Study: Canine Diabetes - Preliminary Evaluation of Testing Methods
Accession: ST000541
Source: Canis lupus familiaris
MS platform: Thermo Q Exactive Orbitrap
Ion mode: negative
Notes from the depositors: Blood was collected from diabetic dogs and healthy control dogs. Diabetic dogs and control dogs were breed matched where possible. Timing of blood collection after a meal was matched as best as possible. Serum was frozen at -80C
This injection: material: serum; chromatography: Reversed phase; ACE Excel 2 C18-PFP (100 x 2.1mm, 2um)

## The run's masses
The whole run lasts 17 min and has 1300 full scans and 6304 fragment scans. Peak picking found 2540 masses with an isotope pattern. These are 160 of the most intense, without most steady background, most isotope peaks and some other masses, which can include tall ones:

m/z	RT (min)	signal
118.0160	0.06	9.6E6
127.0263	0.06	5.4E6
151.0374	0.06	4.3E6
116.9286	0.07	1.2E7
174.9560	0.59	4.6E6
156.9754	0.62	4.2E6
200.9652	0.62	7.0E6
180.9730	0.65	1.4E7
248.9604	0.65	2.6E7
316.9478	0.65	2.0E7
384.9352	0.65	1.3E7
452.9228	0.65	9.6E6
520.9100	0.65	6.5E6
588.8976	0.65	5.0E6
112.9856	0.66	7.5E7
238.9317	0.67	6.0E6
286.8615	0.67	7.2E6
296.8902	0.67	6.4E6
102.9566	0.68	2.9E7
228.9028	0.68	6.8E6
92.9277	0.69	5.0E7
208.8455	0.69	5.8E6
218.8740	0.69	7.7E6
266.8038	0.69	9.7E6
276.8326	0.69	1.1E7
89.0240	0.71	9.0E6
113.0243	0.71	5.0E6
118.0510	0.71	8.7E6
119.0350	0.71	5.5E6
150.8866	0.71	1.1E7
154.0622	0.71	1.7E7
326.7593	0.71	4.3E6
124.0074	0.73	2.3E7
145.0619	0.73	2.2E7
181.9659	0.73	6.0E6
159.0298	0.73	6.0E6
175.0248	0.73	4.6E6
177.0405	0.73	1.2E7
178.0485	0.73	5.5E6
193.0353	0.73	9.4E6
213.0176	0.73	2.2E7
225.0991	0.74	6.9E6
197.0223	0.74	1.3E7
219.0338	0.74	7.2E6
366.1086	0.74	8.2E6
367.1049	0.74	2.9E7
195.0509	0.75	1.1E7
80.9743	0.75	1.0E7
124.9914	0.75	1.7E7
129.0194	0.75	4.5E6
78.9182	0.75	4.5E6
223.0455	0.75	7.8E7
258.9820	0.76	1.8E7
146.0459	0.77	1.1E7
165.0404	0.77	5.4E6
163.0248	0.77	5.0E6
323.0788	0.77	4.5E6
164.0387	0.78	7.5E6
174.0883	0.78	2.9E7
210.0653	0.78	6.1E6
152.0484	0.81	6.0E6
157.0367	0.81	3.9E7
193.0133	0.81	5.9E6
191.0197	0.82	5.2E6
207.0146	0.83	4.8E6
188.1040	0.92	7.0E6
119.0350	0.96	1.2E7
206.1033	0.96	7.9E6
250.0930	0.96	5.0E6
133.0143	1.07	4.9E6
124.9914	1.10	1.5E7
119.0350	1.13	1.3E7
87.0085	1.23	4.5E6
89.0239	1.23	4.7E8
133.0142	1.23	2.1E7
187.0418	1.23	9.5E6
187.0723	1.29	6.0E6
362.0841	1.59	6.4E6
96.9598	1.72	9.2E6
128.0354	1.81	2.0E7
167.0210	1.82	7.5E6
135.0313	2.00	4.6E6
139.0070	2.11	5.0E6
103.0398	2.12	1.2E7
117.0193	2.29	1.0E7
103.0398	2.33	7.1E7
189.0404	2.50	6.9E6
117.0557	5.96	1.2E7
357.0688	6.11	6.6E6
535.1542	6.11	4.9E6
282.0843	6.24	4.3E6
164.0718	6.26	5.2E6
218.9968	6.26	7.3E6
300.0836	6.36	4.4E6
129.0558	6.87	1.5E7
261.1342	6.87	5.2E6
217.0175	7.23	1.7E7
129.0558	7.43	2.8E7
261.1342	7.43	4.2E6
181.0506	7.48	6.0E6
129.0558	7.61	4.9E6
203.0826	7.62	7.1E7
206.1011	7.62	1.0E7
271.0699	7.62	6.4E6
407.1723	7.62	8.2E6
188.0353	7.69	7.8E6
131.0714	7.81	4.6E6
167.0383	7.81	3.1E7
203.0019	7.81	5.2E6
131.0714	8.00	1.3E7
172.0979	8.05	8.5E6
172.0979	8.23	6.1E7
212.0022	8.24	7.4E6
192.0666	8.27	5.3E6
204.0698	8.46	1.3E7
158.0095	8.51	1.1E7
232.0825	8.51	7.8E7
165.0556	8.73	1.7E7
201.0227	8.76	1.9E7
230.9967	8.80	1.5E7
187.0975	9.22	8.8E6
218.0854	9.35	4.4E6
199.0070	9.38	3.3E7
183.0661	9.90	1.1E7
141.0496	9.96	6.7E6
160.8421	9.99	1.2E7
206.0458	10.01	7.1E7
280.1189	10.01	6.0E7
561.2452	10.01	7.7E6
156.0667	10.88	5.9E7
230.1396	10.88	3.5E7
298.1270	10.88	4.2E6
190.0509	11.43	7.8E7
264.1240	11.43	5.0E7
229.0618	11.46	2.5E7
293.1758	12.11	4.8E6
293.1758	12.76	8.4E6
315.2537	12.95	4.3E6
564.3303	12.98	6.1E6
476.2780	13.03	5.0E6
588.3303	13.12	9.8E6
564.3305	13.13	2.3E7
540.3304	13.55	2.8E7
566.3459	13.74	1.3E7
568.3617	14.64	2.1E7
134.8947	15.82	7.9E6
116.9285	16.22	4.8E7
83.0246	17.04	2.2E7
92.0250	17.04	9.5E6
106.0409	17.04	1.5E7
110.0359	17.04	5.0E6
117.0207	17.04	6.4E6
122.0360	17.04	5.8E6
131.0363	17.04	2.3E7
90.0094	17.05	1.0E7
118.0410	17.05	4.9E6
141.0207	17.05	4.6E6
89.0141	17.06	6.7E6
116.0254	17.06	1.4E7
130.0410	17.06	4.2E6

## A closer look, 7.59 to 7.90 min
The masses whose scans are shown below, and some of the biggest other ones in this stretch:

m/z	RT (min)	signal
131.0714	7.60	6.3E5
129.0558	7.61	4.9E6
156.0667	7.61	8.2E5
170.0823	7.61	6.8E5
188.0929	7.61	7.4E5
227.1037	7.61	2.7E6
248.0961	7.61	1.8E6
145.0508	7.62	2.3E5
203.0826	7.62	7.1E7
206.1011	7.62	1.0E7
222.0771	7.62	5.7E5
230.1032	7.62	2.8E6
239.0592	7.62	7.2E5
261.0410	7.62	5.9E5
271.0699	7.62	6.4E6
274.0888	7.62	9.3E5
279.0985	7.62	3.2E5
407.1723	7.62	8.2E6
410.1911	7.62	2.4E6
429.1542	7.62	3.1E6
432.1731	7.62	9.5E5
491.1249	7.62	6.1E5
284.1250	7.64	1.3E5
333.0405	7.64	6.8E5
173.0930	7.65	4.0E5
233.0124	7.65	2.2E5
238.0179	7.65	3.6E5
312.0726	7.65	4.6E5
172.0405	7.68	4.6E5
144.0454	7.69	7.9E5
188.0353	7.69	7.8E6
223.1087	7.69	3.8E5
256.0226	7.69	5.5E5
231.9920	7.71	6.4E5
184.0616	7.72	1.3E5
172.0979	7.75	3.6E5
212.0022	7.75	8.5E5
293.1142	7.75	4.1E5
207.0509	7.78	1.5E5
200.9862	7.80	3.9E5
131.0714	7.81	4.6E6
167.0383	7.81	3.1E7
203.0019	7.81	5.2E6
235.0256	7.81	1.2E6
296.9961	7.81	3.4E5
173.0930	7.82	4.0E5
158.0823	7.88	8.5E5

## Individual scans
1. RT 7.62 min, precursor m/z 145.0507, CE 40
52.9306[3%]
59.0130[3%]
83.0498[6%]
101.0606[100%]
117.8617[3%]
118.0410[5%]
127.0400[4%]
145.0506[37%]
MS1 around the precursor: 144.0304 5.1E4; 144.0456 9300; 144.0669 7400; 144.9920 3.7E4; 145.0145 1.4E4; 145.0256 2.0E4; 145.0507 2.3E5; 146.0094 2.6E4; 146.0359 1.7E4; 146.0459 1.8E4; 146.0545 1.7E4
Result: Ion formula C6H9O4-; adduct and structure open. Confidence 1.00. Class: Fatty Acyls.
Annotated peaks:
83.0498 C5H7O- (CH2O3 lost)
101.0606 C5H9O2- (CO2 lost)
145.0506 C6H9O4- (precursor)

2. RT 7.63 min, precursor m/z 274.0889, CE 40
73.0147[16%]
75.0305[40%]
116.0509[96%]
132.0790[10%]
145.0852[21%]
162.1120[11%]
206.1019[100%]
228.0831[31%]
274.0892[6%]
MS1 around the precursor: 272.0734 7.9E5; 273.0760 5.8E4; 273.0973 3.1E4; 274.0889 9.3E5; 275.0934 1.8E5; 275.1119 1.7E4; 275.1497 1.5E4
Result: Precursor loses CH2O2 to 228.0831.

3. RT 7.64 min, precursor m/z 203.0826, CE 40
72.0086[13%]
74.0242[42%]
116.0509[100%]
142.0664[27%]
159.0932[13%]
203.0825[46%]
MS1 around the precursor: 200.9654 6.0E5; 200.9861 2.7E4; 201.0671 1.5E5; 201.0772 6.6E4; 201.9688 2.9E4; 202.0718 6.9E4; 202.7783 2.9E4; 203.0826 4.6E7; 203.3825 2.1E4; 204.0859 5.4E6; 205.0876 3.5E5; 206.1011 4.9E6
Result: Putatively Tryptophan (C11H12N2O2, [M-H]-): NC(Cc1c[nH]c2ccccc12)C(=O)O. (Indoles and derivatives).
Annotated peaks:
72.0086 C2H2NO2- (C9H9N lost)
74.0242 C2H4NO2- glycinate
116.0509 C8H6N- (C3H5NO2 lost)
142.0664 C10H8N- (CH3NO2 lost)
159.0932 C10H11N2- (CO2 lost)
203.0825 C11H11N2O2- (precursor)

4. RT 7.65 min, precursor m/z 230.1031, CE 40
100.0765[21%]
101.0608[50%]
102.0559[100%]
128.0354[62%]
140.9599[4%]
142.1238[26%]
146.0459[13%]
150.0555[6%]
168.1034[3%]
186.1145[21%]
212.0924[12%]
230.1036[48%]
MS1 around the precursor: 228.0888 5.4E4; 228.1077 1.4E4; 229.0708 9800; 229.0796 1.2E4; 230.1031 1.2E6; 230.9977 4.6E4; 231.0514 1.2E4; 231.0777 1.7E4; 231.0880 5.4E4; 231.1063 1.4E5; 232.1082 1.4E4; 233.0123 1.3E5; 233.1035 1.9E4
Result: Likely formula C10H17NO5 ([M-H]-, ion C10H16NO5-). Confidence 1.00. Class: Carboxylic acids and derivatives.
Ranked candidates for C10H17NO5 [M-H]-:
CC(C)CC(=O)NC(CCC(=O)O)C(=O)O 0.25
Glu-C5:0, CCCCC(=O)NC(CCC(=O)O)C(=O)O (in silico) 0.09
2-(2-methylbutanoylamino)pentanedioic acid, CCC(C)C(=O)NC(CCC(=O)O)C(=O)O 0.05
not listed 0.61
Annotated peaks:
100.0765 C5H10NO- (C5H6O4 lost)
101.0608 C5H9O2- (C5H7NO3 lost)
102.0559 C4H8NO2- (C6H8O3 lost)
128.0354 C5H6NO3- (C5H10O2 lost)
142.1238 C8H16NO- (C2O4 lost)
146.0459 C5H8NO4- (C5H8O lost)
150.0555 C8H8NO2-
186.1145 C9H16NO3- (CO2 lost)
212.0924 C10H14NO4- (H2O lost)
230.1036 C10H16NO5- (precursor)

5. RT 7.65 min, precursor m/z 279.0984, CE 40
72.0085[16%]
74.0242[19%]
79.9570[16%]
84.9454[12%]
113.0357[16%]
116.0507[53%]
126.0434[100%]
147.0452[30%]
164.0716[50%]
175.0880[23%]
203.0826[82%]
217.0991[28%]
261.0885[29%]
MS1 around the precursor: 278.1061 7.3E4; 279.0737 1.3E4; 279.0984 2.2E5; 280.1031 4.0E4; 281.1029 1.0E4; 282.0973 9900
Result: Likely formula C13H16N2O5 ([M-H]-, ion C13H15N2O5-). Confidence 0.98. Class: Carboxylic acids and derivatives.
Annotated peaks:
72.0085 C2H2NO2-
74.0242 C2H4NO2-
113.0357 C4H5N2O2- (C9H10O3 lost)
116.0507 C8H6N- (C5H9NO5 lost)
126.0434 C5H6N2O2-•
147.0452 C9H7O2- (C4H8N2O3 lost)
164.0716 C9H10NO2- (C4H5NO3 lost)
175.0880 C10H11N2O- (C3H4O4 lost)
203.0826 C11H11N2O2- (C2H4O3 lost)
217.0991 C12H13N2O2- (CH2O3 lost)
261.0885 C13H13N2O4- (H2O lost)

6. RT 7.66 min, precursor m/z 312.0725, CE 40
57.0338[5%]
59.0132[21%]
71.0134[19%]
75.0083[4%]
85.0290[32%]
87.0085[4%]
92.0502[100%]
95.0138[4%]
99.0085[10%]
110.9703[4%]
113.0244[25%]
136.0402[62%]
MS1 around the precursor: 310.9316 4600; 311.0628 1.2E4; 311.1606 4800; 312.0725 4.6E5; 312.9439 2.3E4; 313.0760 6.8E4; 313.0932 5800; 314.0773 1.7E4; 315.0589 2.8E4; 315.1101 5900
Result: Likely formula C13H15NO8 ([M-H]-, ion C13H14NO8-). Confidence 0.99. Class: Organooxygen compounds.
Annotated peaks:
57.0338 C3H5O-
59.0132 C2H3O2-
71.0134 C3H3O2-
85.0290 C4H5O2-
92.0502 C6H6N-
99.0085 C4H3O3-
113.0244 C5H5O3- (C8H9NO5 lost)
136.0402 C7H6NO2- (C6H8O6 lost)

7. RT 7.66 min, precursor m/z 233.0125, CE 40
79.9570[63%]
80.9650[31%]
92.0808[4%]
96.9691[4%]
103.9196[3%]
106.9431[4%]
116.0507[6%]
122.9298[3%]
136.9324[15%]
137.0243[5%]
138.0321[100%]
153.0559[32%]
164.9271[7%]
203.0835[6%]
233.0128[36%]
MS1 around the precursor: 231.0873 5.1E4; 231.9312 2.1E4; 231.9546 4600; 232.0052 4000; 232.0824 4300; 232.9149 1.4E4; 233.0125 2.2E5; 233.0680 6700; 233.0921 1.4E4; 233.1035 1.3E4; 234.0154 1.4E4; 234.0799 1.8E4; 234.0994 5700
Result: Likely formula C8H10O6S ([M-H]-, ion C8H9O6S-). Confidence 0.92. Class: Organic sulfuric acids and derivatives.
Annotated peaks:
80.9650 HO3S- (C8H8O3 lost)
137.0243 C7H5O3- (CH4O3S lost)
138.0321 C7H6O3-•
153.0559 C8H9O3- (SO3 lost)
233.0128 C8H9O6S- (precursor)

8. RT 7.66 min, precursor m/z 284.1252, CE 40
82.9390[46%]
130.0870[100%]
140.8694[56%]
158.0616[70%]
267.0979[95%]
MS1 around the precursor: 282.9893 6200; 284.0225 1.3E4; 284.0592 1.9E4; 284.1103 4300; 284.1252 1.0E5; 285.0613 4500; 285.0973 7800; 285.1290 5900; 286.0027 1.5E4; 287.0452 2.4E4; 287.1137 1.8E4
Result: Tentative composition C12H18N3O5-. Confidence 0.52. Class: Carboxylic acids and derivatives.
Annotated peaks:
130.0870 C6H12NO2- (C6H6N2O3 lost)
158.0616 C10H8NO-
267.0979 C12H15N2O5- (NH3 lost)

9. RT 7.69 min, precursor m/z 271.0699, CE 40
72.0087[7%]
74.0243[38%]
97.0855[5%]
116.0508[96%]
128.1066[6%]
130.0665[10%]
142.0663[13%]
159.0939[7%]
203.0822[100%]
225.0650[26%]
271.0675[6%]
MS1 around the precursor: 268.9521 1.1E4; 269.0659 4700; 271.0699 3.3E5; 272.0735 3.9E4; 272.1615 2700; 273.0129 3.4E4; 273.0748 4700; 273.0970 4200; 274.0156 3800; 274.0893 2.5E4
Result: Appears at about the same time as scan 3, and the two masses fit one molecule, C11H12N2O2, as [M-H]- there and [M-H+HCOONa]- here. So this ion is probably C12H12N2NaO4-.
Annotated peaks:
72.0087 C2H2NO2- (C10H10NNaO2 lost)
74.0243 C2H4NO2- (C10H8NNaO2 lost)
116.0508 C8H6N- (C4H6NNaO4 lost)
130.0665 C9H8N- (C3H4NNaO4 lost)
142.0663 C10H8N- (C2H4NNaO4 lost)
203.0822 C11H11N2O2- (CHNaO2 lost)
225.0650 C11H10N2NaO2- (CH2O2 lost)
271.0675 C12H12N2NaO4- (precursor)

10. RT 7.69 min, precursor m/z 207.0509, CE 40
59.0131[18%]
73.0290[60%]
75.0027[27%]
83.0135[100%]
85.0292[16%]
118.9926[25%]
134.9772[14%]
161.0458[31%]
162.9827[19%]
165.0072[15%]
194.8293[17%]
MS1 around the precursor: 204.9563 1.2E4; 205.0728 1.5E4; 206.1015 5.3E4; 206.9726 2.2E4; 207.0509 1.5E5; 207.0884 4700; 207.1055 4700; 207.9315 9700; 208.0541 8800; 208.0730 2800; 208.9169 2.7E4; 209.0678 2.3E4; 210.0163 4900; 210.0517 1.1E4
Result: Ion formula C7H11O7-; adduct and structure open. Confidence 1.00.
Annotated peaks:
59.0131 C2H3O2- (C5H8O5 lost)
73.0290 C3H5O2- (C4H6O5 lost)
83.0135 C4H3O2- (C3H8O5 lost)
85.0292 C4H5O2- (C3H6O5 lost)
161.0458 C6H9O5- (CH2O2 lost)

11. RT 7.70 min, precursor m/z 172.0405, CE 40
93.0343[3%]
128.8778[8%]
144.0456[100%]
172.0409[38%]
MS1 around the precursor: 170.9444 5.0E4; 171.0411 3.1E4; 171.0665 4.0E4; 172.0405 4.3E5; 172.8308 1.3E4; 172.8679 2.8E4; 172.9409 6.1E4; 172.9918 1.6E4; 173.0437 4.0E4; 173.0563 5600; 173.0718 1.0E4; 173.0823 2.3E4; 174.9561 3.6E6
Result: Likely formula C10H7NO2 ([M-H]-, ion C10H6NO2-). Confidence 0.91.
Annotated peaks:
144.0456 C9H6NO- (CO lost)
172.0409 C10H6NO2- (precursor)

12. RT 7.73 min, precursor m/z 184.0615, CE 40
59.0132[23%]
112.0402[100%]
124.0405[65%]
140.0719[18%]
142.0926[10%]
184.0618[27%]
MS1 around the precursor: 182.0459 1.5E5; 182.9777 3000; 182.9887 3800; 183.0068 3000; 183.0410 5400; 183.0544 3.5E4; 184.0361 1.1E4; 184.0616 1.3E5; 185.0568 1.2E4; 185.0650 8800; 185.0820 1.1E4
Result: Ion formula C8H10NO4-; adduct and structure open. Confidence 1.00.
Annotated peaks:
59.0132 C2H3O2- (C6H7NO2 lost)
112.0402 C5H6NO2- (C3H4O2 lost)
124.0405 C6H6NO2- (C2H4O2 lost)
140.0719 C7H10NO2- (CO2 lost)
184.0618 C8H10NO4- (precursor)

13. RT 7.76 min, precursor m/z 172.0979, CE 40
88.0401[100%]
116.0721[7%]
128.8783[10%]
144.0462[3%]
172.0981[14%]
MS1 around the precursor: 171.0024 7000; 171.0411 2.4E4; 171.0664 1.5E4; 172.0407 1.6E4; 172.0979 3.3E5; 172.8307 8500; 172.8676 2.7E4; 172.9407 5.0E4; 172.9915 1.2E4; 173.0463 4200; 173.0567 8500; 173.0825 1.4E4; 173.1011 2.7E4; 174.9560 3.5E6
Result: Likely formula C8H15NO3 ([M-H]-, ion C8H14NO3-). Confidence 0.98. Class: Carboxylic acids and derivatives.
Annotated peaks:
88.0401 C3H6NO2- (C5H8O lost)
116.0721 C5H10NO2- (C3H4O lost)
172.0981 C8H14NO3- (precursor)

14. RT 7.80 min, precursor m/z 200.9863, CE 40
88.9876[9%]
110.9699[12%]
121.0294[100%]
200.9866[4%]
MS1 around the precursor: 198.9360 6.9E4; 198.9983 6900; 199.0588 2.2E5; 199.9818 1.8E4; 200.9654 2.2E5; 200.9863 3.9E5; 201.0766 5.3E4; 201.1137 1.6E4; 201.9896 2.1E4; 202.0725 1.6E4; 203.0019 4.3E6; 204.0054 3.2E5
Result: Likely formula C7H6O5S ([M-H]-, ion C7H5O5S-). Confidence 0.99.
Ranked candidates for C7H6O5S [M-H]-:
benzoic acid sulfate, O=C(OS(=O)(=O)O)c1ccccc1 0.13
O=Cc1cccc(OS(=O)(=O)O)c1 0.04
not listed 0.83
Annotated peaks:
88.9876 C2HO4- (C5H4OS lost)
121.0294 C7H5O2- (SO3 lost)
200.9866 C7H5O5S- (precursor)

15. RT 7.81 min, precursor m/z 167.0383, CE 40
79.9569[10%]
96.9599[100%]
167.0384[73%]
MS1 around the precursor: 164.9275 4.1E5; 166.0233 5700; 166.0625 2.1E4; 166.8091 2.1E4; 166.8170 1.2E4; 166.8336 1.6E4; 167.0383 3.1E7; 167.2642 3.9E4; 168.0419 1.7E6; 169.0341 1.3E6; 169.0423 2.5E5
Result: Likely formula C5H12O4S ([M-H]-, ion C5H11O4S-). Confidence 1.00. Class: Organic sulfuric acids and derivatives.
Ranked candidates for C5H12O4S [M-H]-:
1-pentanol sulfate, CCCCCOS(=O)(=O)O 0.13
not listed 0.87
Annotated peaks:
96.9599 HO4S- (C5H10 lost)
167.0384 C5H11O4S- (precursor)

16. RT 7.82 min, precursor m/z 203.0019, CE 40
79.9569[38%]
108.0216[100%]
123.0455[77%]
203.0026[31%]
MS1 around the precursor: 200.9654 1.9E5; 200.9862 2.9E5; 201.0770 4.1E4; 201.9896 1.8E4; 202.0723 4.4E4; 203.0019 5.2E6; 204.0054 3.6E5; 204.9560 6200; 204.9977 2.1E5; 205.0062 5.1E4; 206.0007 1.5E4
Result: Likely formula C7H8O5S ([M-H]-, ion C7H7O5S-). Confidence 0.94. Class: Organic sulfuric acids and derivatives.
Ranked candidates for C7H8O5S [M-H]-:
2-Methoxyphenol sulfate, COc1ccccc1OS(=O)(=O)O 0.26
3-Methoxyphenol sulfate, COc1cccc(OS(=O)(=O)O)c1 0.07
not listed 0.67
Annotated peaks:
108.0216 C6H4O2-•
123.0455 C7H7O2- (SO3 lost)
203.0026 C7H7O5S- (precursor)

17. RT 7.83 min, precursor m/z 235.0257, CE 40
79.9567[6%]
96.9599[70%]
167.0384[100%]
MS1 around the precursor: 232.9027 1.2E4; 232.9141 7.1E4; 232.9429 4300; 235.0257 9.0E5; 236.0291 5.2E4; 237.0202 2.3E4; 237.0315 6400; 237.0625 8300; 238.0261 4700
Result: Comes out with scan 15, and together they fit one molecule, C5H12O4S, as [M-H]- there and [M-H+HCOONa]- here. So this ion is probably C6H12NaO6S-.
Annotated peaks:
96.9599 HO4S- (C6H11NaO2 lost)
167.0384 C5H11O4S- (CHNaO2 lost)

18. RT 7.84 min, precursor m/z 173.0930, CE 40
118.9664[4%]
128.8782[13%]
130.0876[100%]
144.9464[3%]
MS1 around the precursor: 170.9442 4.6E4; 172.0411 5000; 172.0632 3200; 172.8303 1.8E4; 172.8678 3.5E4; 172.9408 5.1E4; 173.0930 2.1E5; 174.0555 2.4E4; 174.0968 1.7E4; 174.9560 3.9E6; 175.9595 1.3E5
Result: Likely formula C7H14N2O3 ([M-H]-, ion C7H13N2O3-). Confidence 0.98.
Ranked candidates for C7H14N2O3 [M-H]-:
CC(C)CC(NC(N)=O)C(=O)O 0.06
2-(carbamoylamino)-3-methylpentanoic acid, CCC(C)C(NC(N)=O)C(=O)O 0.04
not listed 0.90
Annotated peaks:
130.0876 C6H12NO2- (HNCO lost)

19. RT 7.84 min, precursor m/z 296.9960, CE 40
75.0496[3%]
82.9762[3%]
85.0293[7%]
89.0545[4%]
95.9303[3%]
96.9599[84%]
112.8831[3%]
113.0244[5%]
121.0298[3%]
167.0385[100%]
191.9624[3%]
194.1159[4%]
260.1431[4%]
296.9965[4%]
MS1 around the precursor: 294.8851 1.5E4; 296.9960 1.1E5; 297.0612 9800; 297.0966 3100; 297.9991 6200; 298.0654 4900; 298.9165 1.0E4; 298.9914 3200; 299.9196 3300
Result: No annotation.

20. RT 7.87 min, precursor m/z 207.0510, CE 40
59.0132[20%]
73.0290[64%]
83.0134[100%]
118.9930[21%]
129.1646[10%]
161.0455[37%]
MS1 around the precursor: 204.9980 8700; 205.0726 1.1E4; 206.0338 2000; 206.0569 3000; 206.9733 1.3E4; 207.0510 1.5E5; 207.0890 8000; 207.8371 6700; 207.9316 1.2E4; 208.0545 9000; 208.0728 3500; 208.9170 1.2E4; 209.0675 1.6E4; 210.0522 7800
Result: Ion formula C7H11O7-; adduct and structure open. Confidence 1.00.
Annotated peaks:
59.0132 C2H3O2- (C5H8O5 lost)
73.0290 C3H5O2- (C4H6O5 lost)
83.0134 C4H3O2- (C3H8O5 lost)
161.0455 C6H9O5- (CH2O2 lost)

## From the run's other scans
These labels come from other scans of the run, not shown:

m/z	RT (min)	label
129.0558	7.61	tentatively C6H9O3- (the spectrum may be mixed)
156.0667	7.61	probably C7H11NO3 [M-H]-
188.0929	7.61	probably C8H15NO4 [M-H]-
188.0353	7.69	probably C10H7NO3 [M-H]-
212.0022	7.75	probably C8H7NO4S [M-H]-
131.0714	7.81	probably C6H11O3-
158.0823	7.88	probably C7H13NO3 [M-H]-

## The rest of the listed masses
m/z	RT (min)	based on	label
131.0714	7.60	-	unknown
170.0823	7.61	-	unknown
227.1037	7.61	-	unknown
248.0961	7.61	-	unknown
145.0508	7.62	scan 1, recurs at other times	C6H9O4- (perhaps background, or a peak's tail)
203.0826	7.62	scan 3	putatively Tryptophan, C11H12N2O2 [M-H]-
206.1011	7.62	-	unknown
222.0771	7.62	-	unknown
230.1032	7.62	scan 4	probably C10H17NO5 [M-H]-
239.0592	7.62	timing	probably [M+Cl]- of the molecule that gives 203.0826 (putatively Tryptophan)
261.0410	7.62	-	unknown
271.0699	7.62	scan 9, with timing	probably [M-H+HCOONa]- of the molecule that gives 203.0826 (putatively Tryptophan)
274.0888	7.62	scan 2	unknown
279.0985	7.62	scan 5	probably C13H16N2O5 [M-H]-
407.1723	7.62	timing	probably [2M-H]- of the molecule that gives 203.0826 (putatively Tryptophan)
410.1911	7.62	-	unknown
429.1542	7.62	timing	probably [2M+Na-2H]- of the molecule that gives 203.0826 (putatively Tryptophan)
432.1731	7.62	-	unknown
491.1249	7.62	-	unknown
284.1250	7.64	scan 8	tentatively C12H18N3O5-
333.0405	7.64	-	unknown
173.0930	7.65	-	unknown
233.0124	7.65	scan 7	probably C8H10O6S [M-H]-
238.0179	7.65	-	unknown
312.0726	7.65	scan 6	probably C13H15NO8 [M-H]-
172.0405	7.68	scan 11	probably C10H7NO2 [M-H]-
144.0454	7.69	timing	probably an in-source fragment of the molecule that gives 172.0405 (C10H7NO2)
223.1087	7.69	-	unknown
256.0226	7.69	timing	probably [M-H+HCOONa]- of the molecule that gives 188.0353 (C10H7NO3)
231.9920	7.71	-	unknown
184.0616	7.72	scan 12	C8H10NO4-
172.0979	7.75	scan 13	probably C8H15NO3 [M-H]-
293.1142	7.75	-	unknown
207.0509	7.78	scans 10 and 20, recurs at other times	C7H11O7- (perhaps background, or a peak's tail)
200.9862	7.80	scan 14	probably C7H6O5S [M-H]-
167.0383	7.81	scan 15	probably C5H12O4S [M-H]-
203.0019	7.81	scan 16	probably C7H8O5S [M-H]-
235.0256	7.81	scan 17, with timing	probably [M-H+HCOONa]- of the molecule that gives 167.0383 (C5H12O4S)
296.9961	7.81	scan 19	unknown
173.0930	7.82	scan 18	probably C7H14N2O3 [M-H]-

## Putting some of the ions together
- At 7.62 min, 5 masses probably come from one molecule, putatively Tryptophan (C11H12N2O2): 203.0826 [M-H]-, 239.0592 [M+Cl]-, 271.0699 [M-H+HCOONa]-, 407.1723 [2M-H]- and 429.1542 [2M+Na-2H]-.
- At 7.68 min, 2 masses probably come from one molecule, C10H7NO2: 172.0405 [M-H]- and 144.0454 fragment.
- At 7.69 min, 2 masses probably come from one molecule, C10H7NO3: 188.0353 [M-H]- and 256.0226 [M-H+HCOONa]-.
- At 7.81 min, 2 masses probably come from one molecule, C5H12O4S: 167.0383 [M-H]- and 235.0256 [M-H+HCOONa]-.